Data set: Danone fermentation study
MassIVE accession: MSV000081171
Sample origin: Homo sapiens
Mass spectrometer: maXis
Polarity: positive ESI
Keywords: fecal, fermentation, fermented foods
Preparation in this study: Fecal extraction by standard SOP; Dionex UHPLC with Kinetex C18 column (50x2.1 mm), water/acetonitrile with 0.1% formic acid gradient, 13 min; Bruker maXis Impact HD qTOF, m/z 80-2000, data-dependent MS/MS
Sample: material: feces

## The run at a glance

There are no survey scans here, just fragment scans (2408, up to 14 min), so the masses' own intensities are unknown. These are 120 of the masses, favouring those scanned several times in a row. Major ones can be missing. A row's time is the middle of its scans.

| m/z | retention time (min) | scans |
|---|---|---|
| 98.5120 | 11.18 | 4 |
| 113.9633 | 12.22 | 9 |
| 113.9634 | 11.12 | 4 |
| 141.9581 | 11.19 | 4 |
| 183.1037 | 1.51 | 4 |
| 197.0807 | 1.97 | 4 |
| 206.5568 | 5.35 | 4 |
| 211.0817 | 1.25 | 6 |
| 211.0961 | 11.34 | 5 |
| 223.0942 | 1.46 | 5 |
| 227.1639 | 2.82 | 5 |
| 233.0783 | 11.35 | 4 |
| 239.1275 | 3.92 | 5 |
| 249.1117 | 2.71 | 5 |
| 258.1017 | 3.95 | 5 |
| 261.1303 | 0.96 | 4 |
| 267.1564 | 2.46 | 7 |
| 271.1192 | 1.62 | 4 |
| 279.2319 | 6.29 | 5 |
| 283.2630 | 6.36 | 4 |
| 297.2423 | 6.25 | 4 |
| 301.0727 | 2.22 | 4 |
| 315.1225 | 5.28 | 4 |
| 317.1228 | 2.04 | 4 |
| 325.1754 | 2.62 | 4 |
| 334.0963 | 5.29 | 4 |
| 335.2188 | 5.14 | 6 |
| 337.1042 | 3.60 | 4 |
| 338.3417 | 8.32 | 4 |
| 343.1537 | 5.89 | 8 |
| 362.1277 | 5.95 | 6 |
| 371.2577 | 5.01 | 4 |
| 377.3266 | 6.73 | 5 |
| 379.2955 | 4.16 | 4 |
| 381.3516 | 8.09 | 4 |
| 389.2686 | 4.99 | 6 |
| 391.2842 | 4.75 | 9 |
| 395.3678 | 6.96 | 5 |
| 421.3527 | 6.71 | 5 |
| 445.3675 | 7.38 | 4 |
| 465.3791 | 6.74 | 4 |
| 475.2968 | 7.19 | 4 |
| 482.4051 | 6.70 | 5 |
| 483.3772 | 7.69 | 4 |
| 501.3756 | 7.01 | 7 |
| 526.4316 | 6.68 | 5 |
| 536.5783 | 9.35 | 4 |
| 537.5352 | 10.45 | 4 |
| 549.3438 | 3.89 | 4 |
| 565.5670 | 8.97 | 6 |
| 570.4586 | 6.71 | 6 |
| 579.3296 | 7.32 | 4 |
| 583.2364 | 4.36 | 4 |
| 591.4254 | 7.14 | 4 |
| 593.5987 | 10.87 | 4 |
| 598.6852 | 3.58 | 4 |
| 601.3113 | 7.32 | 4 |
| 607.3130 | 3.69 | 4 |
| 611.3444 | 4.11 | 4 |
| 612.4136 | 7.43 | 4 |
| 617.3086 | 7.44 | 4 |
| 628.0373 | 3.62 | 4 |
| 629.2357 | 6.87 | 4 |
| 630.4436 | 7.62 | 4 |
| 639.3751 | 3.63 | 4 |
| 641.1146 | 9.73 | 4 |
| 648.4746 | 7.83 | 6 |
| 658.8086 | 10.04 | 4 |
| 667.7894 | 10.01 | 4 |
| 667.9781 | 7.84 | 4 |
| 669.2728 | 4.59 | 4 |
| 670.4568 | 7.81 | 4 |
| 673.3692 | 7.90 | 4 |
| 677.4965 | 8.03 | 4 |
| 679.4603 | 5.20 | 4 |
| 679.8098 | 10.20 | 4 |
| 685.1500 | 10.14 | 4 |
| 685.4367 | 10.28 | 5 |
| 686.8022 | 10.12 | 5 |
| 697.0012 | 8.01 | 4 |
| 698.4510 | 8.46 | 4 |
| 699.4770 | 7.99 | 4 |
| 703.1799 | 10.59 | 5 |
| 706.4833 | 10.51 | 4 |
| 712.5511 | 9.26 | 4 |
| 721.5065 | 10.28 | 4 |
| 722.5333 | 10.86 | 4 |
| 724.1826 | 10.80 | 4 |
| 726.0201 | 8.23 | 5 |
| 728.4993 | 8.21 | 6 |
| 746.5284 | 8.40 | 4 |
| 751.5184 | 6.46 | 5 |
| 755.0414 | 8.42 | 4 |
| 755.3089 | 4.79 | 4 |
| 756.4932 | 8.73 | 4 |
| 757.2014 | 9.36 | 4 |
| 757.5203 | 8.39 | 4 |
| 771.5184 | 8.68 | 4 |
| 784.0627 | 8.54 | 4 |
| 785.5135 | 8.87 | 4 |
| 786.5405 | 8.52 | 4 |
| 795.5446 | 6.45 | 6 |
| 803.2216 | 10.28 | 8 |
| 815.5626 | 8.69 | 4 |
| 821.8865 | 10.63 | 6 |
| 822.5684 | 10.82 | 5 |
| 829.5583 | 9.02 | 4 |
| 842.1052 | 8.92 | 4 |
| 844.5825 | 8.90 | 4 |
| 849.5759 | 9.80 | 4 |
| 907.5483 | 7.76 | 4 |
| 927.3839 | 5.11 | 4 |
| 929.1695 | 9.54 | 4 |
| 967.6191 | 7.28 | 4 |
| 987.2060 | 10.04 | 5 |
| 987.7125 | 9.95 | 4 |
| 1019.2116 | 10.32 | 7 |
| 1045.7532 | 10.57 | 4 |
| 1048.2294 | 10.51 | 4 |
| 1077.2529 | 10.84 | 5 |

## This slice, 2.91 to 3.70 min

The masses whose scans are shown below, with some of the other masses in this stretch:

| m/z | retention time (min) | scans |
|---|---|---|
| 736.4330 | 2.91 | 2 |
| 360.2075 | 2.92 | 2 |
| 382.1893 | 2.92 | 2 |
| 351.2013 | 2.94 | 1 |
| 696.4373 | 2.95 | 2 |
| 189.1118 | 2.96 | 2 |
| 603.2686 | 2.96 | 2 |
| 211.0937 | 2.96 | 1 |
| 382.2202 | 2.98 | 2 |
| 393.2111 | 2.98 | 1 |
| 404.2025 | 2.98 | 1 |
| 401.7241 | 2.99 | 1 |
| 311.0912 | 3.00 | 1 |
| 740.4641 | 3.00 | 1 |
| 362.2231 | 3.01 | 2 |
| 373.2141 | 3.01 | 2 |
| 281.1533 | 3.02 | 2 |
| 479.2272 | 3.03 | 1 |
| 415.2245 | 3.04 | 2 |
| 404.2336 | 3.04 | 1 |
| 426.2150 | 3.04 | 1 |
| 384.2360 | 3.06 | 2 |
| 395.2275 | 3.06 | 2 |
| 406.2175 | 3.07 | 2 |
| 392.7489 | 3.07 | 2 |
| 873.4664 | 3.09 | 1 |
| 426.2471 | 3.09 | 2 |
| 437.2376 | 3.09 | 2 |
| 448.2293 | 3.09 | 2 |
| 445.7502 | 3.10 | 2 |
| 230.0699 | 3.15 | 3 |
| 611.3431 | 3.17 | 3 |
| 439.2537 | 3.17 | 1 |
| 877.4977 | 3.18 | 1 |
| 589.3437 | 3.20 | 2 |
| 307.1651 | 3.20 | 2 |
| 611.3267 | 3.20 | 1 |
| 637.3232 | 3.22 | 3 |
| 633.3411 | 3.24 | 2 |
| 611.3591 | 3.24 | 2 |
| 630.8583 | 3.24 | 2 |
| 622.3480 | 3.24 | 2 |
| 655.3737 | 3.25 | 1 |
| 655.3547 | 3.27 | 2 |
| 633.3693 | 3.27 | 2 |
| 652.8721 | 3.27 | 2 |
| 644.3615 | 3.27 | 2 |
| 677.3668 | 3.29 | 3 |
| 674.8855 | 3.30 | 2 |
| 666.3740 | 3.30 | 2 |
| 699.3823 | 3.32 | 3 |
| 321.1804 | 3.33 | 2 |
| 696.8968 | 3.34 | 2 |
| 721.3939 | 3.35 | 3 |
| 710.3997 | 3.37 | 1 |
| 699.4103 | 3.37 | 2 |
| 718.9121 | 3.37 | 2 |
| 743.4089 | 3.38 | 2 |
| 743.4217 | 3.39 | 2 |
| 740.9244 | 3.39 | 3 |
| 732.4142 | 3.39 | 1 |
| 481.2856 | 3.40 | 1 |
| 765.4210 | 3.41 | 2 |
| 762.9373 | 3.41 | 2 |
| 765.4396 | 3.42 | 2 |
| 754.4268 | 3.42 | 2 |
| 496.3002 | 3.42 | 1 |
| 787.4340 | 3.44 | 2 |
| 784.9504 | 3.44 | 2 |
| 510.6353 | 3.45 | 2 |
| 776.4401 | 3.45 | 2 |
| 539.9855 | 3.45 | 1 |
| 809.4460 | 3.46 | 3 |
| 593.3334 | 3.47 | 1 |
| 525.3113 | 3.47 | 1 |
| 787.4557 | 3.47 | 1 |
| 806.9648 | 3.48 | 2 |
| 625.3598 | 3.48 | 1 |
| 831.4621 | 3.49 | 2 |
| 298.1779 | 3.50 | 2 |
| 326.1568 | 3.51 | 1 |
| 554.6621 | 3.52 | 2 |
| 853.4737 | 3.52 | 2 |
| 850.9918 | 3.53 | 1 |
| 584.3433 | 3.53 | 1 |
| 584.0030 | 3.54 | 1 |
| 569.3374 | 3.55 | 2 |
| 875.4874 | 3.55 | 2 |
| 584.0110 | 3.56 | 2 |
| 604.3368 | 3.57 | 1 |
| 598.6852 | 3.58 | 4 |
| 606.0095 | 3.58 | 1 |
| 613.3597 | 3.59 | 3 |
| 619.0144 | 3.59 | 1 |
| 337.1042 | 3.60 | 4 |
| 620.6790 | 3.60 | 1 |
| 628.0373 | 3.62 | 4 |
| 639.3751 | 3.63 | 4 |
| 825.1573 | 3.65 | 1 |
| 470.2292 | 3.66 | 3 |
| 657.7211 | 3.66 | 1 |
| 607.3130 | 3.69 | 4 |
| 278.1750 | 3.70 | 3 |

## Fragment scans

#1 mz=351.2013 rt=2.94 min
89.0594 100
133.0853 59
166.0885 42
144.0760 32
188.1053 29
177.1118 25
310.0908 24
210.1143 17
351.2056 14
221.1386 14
Fragments with one fitting formula: 144.0760 C5H10N3O2+, 89.0594 C4H9O2+. Often a marker: 89.0594 (polyethylene glycol unit); isomers are possible.

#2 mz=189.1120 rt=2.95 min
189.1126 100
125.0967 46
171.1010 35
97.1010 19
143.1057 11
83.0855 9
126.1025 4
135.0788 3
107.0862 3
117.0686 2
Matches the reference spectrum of Azelaic acid. Formula C9H16O4, ion [M+H]+, structure O=C(O)CCCCCCCC(=O)O. Belongs to Fatty Acyls.
Fragment ions:
- 83.0855: C6H11+ loss of C3H6O4
- 97.1010: C7H13+ loss of C2H4O4
- 107.0862: C8H11+
- 125.0967: C8H13O+ loss of CH2O2 + H2O
- 143.1057: C8H15O2+ loss of CH2O2
- 171.1010: C9H15O3+ loss of H2O
- 189.1126: C9H17O4+ (precursor)

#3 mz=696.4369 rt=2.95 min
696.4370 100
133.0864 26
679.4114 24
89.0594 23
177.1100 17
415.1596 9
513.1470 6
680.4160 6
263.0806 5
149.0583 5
C30H62O16, seen as [M+NH4]+; assigned to HO-PEG15-OH, OCCOCCOCCOCCOCCOCCOCCOCCOCCOCCOCCOCCOCCOCCOCCO. Likely class: Organooxygen compounds.
Fragment ions:
- 89.0594: C4H9O2+
- 133.0864: C6H13O3+
- 679.4114: C30H63O16+ loss of NH3
- 696.4370: C30H66NO16+ (precursor)
Possible structures for C30H62O16 [M+NH4]+ (probability):
- 0.94 HO-PEG15-OH, OCCOCCOCCOCCOCCOCCOCCOCCOCCOCCOCCOCCOCCOCCOCCO
- 0.06 something else

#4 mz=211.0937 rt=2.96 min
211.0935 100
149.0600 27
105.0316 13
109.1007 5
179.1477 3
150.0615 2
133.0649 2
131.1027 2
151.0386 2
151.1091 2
Comes out with scan 2, and the two masses fit one molecule, C9H16O4, as [M+H]+ there and [M+Na]+ here. The ion is then C9H16NaO4+.

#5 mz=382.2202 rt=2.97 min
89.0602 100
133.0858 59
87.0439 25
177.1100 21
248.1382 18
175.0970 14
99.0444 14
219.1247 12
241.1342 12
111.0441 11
Best ion formula, uncertain: C20H32NO6+. A better scan would help confirm this.
Fragment ions:
- 87.0439: C4H7O2+
- 89.0602: C4H9O2+
- 99.0444: C5H7O2+
- 111.0441: C6H7O2+
- 133.0858: C6H13O3+
- 175.0970: C8H15O4+
- 219.1247: C13H17NO2+•

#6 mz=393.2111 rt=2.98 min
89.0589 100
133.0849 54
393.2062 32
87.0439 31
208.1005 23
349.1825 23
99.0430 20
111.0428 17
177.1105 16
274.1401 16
Fragments with one fitting formula: 89.0589 C4H9O2+, 87.0439 C4H7O2+. Often a marker: 89.0589 (polyethylene glycol unit); isomers are possible.

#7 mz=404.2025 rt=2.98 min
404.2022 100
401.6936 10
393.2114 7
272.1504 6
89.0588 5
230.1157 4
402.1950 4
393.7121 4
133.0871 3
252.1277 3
Best ion formula, uncertain: C20H31NNaO6+. This ion alone may not settle the call.

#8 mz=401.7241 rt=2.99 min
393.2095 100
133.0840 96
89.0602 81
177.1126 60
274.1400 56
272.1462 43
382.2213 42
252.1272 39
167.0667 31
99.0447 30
Fragments with one fitting formula: 99.0447 C5H7O2+, 89.0602 C4H9O2+. Often a marker: 89.0602 (polyethylene glycol unit); isomers are possible.

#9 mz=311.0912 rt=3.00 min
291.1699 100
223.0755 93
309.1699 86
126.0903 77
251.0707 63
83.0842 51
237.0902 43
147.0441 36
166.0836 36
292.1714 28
C18H15O5+; most likely C18H14O5 as [M+H]+. No structure assigned.

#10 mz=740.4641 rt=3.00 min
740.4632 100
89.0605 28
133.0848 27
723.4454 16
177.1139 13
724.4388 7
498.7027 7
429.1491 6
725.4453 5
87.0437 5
Best ion formula, uncertain: C32H70NO17+. A better scan would help confirm this.

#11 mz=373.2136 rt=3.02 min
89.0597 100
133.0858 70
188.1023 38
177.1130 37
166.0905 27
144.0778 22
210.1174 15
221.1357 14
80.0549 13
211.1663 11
Reads as magnesium adduct ion (MgC11H33N4O8+).

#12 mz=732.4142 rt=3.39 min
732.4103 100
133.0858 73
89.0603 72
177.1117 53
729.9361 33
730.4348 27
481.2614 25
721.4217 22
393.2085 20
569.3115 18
Fragments with one fitting formula: 133.0858 C6H13O3+, 89.0603 C4H9O2+. Often a marker: 133.0858 (polyethylene glycol unit), 89.0603 (polyethylene glycol unit); isomers are possible.

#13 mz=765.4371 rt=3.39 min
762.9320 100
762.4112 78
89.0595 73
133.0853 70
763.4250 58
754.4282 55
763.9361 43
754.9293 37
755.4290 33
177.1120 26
Fragments with one fitting formula: 89.0595 C4H9O2+. Often a marker: 89.0595 (polyethylene glycol unit); isomers are possible.

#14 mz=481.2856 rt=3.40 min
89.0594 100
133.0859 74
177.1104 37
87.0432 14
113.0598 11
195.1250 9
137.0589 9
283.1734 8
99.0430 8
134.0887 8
Fragments with one fitting formula: 133.0859 C6H13O3+, 113.0598 C6H9O2+, 89.0594 C4H9O2+, 87.0432 C4H7O2+. Often a marker: 133.0859 (polyethylene glycol unit), 89.0594 (polyethylene glycol unit); isomers are possible.

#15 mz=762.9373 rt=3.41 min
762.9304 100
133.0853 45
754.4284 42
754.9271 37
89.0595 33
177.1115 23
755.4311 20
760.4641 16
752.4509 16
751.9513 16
Fragments with one fitting formula: 89.0595 C4H9O2+. Often a marker: 89.0595 (polyethylene glycol unit); isomers are possible.

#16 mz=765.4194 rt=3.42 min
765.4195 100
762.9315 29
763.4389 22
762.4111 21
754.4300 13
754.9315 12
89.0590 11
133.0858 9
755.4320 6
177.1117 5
Fragments with one fitting formula: 133.0858 C6H13O3+, 89.0590 C4H9O2+. Often a marker: 133.0858 (polyethylene glycol unit), 89.0590 (polyethylene glycol unit); isomers are possible.

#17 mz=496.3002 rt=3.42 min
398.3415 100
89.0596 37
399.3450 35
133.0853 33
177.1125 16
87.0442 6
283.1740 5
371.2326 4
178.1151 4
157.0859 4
Best ion formula, uncertain: C23H47NO8P+. A better scan would help confirm this. Some main peaks are unassigned, so the spectrum may be mixed.

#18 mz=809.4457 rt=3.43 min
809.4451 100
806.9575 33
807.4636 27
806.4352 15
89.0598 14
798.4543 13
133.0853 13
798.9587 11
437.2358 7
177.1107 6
Fragments with one fitting formula: 89.0598 C4H9O2+. Often a marker: 89.0598 (polyethylene glycol unit); isomers are possible.

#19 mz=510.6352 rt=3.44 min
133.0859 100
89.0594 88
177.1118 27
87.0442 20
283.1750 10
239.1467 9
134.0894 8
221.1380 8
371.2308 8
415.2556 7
Fragments with one fitting formula: 133.0859 C6H13O3+, 89.0594 C4H9O2+, 87.0442 C4H7O2+. Often a marker: 133.0859 (polyethylene glycol unit), 89.0594 (polyethylene glycol unit); isomers are possible.

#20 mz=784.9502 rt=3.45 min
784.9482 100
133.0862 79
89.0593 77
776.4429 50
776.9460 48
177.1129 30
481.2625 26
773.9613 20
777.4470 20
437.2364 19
Fragments with one fitting formula: 133.0862 C6H13O3+, 89.0593 C4H9O2+. Often a marker: 133.0862 (polyethylene glycol unit), 89.0593 (polyethylene glycol unit); isomers are possible.

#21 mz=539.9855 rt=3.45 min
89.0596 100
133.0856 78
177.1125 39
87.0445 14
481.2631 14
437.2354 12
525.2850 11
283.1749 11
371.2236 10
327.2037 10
Fragments with one fitting formula: 89.0596 C4H9O2+, 87.0445 C4H7O2+. Often a marker: 89.0596 (polyethylene glycol unit); isomers are possible.

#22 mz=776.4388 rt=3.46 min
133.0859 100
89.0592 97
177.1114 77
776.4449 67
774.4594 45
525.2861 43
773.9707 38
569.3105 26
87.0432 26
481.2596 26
Fragments with one fitting formula: 133.0859 C6H13O3+, 89.0592 C4H9O2+, 87.0432 C4H7O2+. Often a marker: 133.0859 (polyethylene glycol unit), 89.0592 (polyethylene glycol unit); isomers are possible.

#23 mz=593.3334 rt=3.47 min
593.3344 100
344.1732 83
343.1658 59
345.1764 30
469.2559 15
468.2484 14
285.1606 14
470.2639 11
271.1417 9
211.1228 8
C33H45N4O6+; most likely C33H44N4O6 as [M+H]+. No structure assigned. Likely class: Tetrapyrroles and derivatives.
Fragment ions:
- 211.1228: C14H15N2+
- 271.1417: C13H21NO5+•
- 285.1606: C17H21N2O2+
- 343.1658: C19H23N2O4+
- 344.1732: C19H24N2O4+•
- 468.2484: C26H34N3O5+ loss of C7H11NO
- 470.2639: C26H36N3O5+ loss of C7H9NO
- 593.3344: C33H45N4O6+ (precursor)
Possible structures for C33H44N4O6 [M+H]+ (probability):
- 0.16 CCC1=C(C)C(Cc2[nH]c(C=C3N=C(CC4NC(=O)C(C)C4CC)C(C)=C3CCC(=O)O)c(CCC(=O)O)c2C)NC1=O (in silico)
- 0.84 something else

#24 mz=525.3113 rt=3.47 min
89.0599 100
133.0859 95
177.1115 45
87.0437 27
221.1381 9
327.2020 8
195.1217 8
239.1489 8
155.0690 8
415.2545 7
Fragments with one fitting formula: 133.0859 C6H13O3+, 89.0599 C4H9O2+, 87.0437 C4H7O2+. Often a marker: 133.0859 (polyethylene glycol unit), 89.0599 (polyethylene glycol unit); isomers are possible.

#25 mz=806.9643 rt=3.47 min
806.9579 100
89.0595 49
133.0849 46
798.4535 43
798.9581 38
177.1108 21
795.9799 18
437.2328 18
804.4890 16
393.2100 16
Fragments with one fitting formula: 89.0595 C4H9O2+. Often a marker: 89.0595 (polyethylene glycol unit); isomers are possible.

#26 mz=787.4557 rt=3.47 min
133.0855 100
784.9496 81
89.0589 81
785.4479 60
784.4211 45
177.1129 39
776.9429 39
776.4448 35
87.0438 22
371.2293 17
Fragments with one fitting formula: 89.0589 C4H9O2+, 87.0438 C4H7O2+. Often a marker: 89.0589 (polyethylene glycol unit); isomers are possible.

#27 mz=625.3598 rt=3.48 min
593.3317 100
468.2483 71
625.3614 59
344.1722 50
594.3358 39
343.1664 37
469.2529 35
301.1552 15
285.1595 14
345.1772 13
C34H49N4O7+; most likely C34H48N4O7 as [M+H]+. No structure assigned. Likely class: Tetrapyrroles and derivatives. A better scan would help confirm this.
Fragment ions:
- 285.1595: C17H21N2O2+
- 301.1552: C17H21N2O3+
- 343.1664: C19H23N2O4+
- 344.1722: C19H24N2O4+•
- 468.2483: C26H34N3O5+ loss of C8H15NO2
- 593.3317: C33H45N4O6+ loss of CH4O
- 625.3614: C34H49N4O7+ (precursor)

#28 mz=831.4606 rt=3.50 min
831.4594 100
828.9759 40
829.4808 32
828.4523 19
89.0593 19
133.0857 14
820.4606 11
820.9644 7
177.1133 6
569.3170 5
Fragments with one fitting formula: 133.0857 C6H13O3+, 89.0593 C4H9O2+. Often a marker: 133.0857 (polyethylene glycol unit), 89.0593 (polyethylene glycol unit); isomers are possible.

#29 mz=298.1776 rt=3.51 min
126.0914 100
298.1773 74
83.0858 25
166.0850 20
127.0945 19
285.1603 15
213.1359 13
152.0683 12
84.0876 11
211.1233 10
Best ion formula, uncertain: C17H25NNaO2+. A better scan would help confirm this.
Fragment ions:
- 83.0858: C6H11+
- 126.0914: C7H12NO+ loss of C10H13NaO
- 152.0683: C6H11NNaO2+ loss of C11H14
- 298.1773: C17H25NNaO2+ (precursor)
Possible structures for C17H25NO2 [M+Na]+ (probability):
- 0.13 Menthyl anthranilate, CC1CCC(C(C)C)C(OC(=O)c2ccccc2N)C1
- 0.87 something else

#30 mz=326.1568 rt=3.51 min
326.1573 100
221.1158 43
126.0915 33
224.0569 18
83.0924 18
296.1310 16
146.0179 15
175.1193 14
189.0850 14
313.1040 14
Fragments with one fitting formula: 126.0915 C7H12NO+.

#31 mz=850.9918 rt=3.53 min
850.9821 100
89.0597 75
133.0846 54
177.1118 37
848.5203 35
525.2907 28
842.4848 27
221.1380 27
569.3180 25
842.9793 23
Fragments with one fitting formula: 89.0597 C4H9O2+. Often a marker: 89.0597 (polyethylene glycol unit); isomers are possible.

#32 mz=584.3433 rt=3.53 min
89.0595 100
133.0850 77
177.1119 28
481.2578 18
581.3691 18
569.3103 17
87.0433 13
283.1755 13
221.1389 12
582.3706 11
Best ion formula, uncertain: C30H50NO10+. The call may need more than this one scan.
Fragment ions:
- 87.0433: C4H7O2+
- 89.0595: C4H9O2+
- 133.0850: C6H13O3+
- 177.1119: C8H17O4+
- 221.1389: C10H21O5+
- 283.1755: C12H27O7+
- 481.2578: C29H37O6+
Possible structures for C30H46O10 [M+NH4]+ (probability):
- 0.17 C=C1C2CCC3C4(C)CC(OC5OC(COC(=O)CC(C)C)C(O)C(O)C5O)CC(C(=O)O)C4CCC3(C2)C1O
- 0.16 C=C1C2CCC3C4(C)CC(OC5OC(CO)C(O)C(O)C5OC(=O)CC(C)C)CC(C(=O)O)C4CCC3(C2)C1O
- 0.67 something else

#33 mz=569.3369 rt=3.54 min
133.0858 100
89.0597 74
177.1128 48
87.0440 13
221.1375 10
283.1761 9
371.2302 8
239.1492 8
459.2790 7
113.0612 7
Fragments with one fitting formula: 133.0858 C6H13O3+, 89.0597 C4H9O2+, 87.0440 C4H7O2+. Often a marker: 133.0858 (polyethylene glycol unit), 89.0597 (polyethylene glycol unit); isomers are possible.

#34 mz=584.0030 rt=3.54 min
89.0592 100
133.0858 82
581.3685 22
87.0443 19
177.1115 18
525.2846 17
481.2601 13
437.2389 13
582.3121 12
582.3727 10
Fragments with one fitting formula: 133.0858 C6H13O3+, 89.0592 C4H9O2+, 87.0443 C4H7O2+. Often a marker: 133.0858 (polyethylene glycol unit), 89.0592 (polyethylene glycol unit); isomers are possible.

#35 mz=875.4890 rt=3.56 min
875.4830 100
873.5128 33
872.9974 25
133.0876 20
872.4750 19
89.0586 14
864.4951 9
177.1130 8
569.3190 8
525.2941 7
No annotation.

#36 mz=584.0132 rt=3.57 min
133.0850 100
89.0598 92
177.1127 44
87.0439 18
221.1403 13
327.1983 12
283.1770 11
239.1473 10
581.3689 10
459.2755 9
Fragments with one fitting formula: 89.0598 C4H9O2+, 87.0439 C4H7O2+. Often a marker: 89.0598 (polyethylene glycol unit); isomers are possible.

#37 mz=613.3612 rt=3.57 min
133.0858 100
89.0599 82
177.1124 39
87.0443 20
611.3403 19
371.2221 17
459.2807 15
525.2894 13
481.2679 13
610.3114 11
Fragments with one fitting formula: 133.0858 C6H13O3+, 89.0599 C4H9O2+, 87.0443 C4H7O2+. Often a marker: 133.0858 (polyethylene glycol unit), 89.0599 (polyethylene glycol unit); isomers are possible.

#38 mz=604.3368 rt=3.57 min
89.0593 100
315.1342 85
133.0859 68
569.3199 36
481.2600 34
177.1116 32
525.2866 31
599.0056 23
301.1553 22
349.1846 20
Fragments with one fitting formula: 133.0859 C6H13O3+, 89.0593 C4H9O2+. Often a marker: 133.0859 (polyethylene glycol unit), 89.0593 (polyethylene glycol unit); isomers are possible.

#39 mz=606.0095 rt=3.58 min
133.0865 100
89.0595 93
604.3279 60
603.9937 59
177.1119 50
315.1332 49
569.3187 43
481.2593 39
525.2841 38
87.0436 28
Fragments with one fitting formula: 133.0865 C6H13O3+, 89.0595 C4H9O2+, 87.0436 C4H7O2+. Often a marker: 133.0865 (polyethylene glycol unit), 89.0595 (polyethylene glycol unit); isomers are possible.

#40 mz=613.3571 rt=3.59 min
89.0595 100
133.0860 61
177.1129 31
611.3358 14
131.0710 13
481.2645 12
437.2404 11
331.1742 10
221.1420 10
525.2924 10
Fragments with one fitting formula: 133.0860 C6H13O3+, 89.0595 C4H9O2+. Often a marker: 133.0860 (polyethylene glycol unit), 89.0595 (polyethylene glycol unit); isomers are possible.

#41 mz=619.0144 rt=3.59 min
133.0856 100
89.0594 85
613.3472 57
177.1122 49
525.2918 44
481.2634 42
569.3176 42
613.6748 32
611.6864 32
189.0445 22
Fragments with one fitting formula: 89.0594 C4H9O2+. Often a marker: 89.0594 (polyethylene glycol unit); isomers are possible.

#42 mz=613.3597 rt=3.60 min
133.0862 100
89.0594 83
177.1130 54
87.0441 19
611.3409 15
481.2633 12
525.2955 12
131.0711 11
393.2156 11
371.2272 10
Fragments with one fitting formula: 133.0862 C6H13O3+, 89.0594 C4H9O2+, 87.0441 C4H7O2+. Often a marker: 133.0862 (polyethylene glycol unit), 89.0594 (polyethylene glycol unit); isomers are possible.

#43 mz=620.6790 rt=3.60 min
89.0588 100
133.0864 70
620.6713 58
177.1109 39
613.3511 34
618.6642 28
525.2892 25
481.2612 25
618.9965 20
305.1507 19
Fragments with one fitting formula: 133.0864 C6H13O3+, 89.0588 C4H9O2+. Often a marker: 133.0864 (polyethylene glycol unit), 89.0588 (polyethylene glycol unit); isomers are possible.

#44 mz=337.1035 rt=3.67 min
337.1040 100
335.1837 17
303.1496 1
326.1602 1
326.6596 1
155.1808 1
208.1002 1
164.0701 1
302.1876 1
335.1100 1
Best ion formula, uncertain: C18H18NaO5+. Possibly formed in the source.

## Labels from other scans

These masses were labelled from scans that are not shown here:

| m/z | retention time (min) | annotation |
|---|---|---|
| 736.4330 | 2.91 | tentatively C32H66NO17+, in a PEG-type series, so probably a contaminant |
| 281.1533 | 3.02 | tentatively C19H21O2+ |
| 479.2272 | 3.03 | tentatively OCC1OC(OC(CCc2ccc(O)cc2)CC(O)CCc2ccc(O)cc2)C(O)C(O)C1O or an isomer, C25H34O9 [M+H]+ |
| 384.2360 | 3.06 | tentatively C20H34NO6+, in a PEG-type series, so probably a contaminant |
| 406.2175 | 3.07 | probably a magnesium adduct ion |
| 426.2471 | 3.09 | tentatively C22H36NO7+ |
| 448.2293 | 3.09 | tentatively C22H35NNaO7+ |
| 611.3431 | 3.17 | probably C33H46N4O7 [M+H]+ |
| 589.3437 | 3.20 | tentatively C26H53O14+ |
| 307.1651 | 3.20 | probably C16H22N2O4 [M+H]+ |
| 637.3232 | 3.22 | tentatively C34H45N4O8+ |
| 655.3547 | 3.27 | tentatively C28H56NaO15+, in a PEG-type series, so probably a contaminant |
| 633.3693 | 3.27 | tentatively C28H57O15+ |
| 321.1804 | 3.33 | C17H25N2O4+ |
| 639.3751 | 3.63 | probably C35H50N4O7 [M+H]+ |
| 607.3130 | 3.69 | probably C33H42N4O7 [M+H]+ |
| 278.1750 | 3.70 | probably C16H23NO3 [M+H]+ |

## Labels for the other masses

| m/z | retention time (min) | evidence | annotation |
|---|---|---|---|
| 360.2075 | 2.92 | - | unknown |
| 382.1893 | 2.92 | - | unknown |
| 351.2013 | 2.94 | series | probably a PEG-type polymer or detergent, one of a series 44.026 Da apart in neutral mass |
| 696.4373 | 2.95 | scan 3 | HO-PEG15-OH, C30H62O16 [M+NH4]+, usually a lab contaminant |
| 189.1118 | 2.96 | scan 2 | putatively Azelaic acid, C9H16O4 [M+H]+ |
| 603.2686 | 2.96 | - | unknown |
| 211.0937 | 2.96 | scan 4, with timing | probably [M+Na]+ of the molecule that gives 189.1118 (putatively Azelaic acid) |
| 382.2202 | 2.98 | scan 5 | tentatively C20H32NO6+ |
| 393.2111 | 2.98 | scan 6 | unknown |
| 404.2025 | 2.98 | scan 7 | tentatively C20H31NNaO6+ |
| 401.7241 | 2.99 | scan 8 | unknown |
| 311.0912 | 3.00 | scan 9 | probably C18H14O5 [M+H]+ |
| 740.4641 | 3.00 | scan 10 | tentatively C32H70NO17+, in a PEG-type series, so probably a contaminant |
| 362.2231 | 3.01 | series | probably a PEG-type polymer or detergent, one of a series 44.026 Da apart in neutral mass |
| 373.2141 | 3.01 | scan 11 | probably a magnesium adduct ion, in a PEG-type series, so probably a contaminant |
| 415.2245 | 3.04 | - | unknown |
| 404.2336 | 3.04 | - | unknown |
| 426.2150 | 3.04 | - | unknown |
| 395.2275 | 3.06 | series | probably a PEG-type polymer or detergent, one of a series 44.026 Da apart in neutral mass |
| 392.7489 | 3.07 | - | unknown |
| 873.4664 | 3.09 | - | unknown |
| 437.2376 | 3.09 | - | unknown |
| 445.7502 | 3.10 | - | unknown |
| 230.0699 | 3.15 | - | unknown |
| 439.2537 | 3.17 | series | probably a PEG-type polymer or detergent, one of a series 44.026 Da apart in neutral mass |
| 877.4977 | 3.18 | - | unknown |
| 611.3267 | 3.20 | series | probably a PEG-type polymer or detergent, one of a series 44.026 Da apart in neutral mass |
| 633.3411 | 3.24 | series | probably a PEG-type polymer or detergent, one of a series 44.026 Da apart in neutral mass |
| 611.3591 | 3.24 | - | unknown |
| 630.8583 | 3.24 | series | probably a PEG-type polymer or detergent, one of a series 44.026 Da apart in neutral mass |
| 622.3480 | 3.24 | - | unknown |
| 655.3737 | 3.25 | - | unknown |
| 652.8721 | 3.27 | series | probably a PEG-type polymer or detergent, one of a series 44.026 Da apart in neutral mass |
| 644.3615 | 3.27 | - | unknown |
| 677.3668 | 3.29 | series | probably a PEG-type polymer or detergent, one of a series 44.026 Da apart in neutral mass |
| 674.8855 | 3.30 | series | probably a PEG-type polymer or detergent, one of a series 44.026 Da apart in neutral mass |
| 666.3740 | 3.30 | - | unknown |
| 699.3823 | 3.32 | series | probably a PEG-type polymer or detergent, one of a series 44.026 Da apart in neutral mass |
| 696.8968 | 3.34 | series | probably a PEG-type polymer or detergent, one of a series 44.026 Da apart in neutral mass |
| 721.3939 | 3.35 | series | probably a PEG-type polymer or detergent, one of a series 44.026 Da apart in neutral mass |
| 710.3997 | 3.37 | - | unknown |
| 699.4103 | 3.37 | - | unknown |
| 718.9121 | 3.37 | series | probably a PEG-type polymer or detergent, one of a series 44.026 Da apart in neutral mass |
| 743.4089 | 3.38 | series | probably a PEG-type polymer or detergent, one of a series 44.026 Da apart in neutral mass |
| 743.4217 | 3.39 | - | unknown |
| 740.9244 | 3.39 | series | probably a PEG-type polymer or detergent, one of a series 44.026 Da apart in neutral mass |
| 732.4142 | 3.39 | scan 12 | unknown |
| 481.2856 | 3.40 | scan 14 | unknown |
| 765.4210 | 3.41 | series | probably a PEG-type polymer or detergent, one of a series 44.026 Da apart in neutral mass |
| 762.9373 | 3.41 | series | probably a PEG-type polymer or detergent, one of a series 44.026 Da apart in neutral mass |
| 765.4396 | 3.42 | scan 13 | unknown |
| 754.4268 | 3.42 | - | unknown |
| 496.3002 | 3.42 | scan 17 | tentatively C23H47NO8P+ (the spectrum may be mixed) |
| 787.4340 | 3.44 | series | probably a PEG-type polymer or detergent, one of a series 44.026 Da apart in neutral mass |
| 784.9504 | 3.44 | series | probably a PEG-type polymer or detergent, one of a series 44.026 Da apart in neutral mass |
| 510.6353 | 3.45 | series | probably a PEG-type polymer or detergent, one of a series 44.026 Da apart in neutral mass |
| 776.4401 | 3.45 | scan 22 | unknown |
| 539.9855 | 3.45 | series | probably a PEG-type polymer or detergent, one of a series 44.026 Da apart in neutral mass |
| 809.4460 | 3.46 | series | probably a PEG-type polymer or detergent, one of a series 44.026 Da apart in neutral mass |
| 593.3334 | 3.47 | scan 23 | probably C33H44N4O6 [M+H]+ |
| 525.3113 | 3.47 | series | probably a PEG-type polymer or detergent, one of a series 44.026 Da apart in neutral mass |
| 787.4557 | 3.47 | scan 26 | unknown |
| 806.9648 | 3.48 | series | probably a PEG-type polymer or detergent, one of a series 44.026 Da apart in neutral mass |
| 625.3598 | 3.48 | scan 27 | probably C34H48N4O7 [M+H]+ |
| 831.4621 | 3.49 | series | probably a PEG-type polymer or detergent, one of a series 44.026 Da apart in neutral mass |
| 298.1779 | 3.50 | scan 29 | tentatively C17H25NNaO2+ |
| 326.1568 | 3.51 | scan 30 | unknown |
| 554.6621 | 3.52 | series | probably a PEG-type polymer or detergent, one of a series 44.026 Da apart in neutral mass |
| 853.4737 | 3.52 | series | probably a PEG-type polymer or detergent, one of a series 44.026 Da apart in neutral mass |
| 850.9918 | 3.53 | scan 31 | unknown |
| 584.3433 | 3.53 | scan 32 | tentatively C30H50NO10+ |
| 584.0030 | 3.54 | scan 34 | unknown |
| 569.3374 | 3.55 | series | probably a PEG-type polymer or detergent, one of a series 44.026 Da apart in neutral mass |
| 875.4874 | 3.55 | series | probably a PEG-type polymer or detergent, one of a series 44.026 Da apart in neutral mass |
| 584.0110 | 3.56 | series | probably a PEG-type polymer or detergent, one of a series 44.026 Da apart in neutral mass |
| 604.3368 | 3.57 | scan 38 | unknown |
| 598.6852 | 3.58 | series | probably a PEG-type polymer or detergent, one of a series 44.026 Da apart in neutral mass |
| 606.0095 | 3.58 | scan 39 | unknown |
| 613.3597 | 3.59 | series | probably a PEG-type polymer or detergent, one of a series 44.026 Da apart in neutral mass |
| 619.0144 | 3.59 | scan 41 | unknown |
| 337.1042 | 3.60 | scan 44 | tentatively C18H18NaO5+ |
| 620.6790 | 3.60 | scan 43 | unknown |
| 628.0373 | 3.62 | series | probably a PEG-type polymer or detergent, one of a series 44.026 Da apart in neutral mass |
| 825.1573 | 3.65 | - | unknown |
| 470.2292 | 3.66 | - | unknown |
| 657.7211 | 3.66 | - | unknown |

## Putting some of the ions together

- At 2.96 min, 2 masses probably come from one molecule, putatively Azelaic acid (C9H16O4): 189.1118 [M+H]+ and 211.0937 [M+Na]+.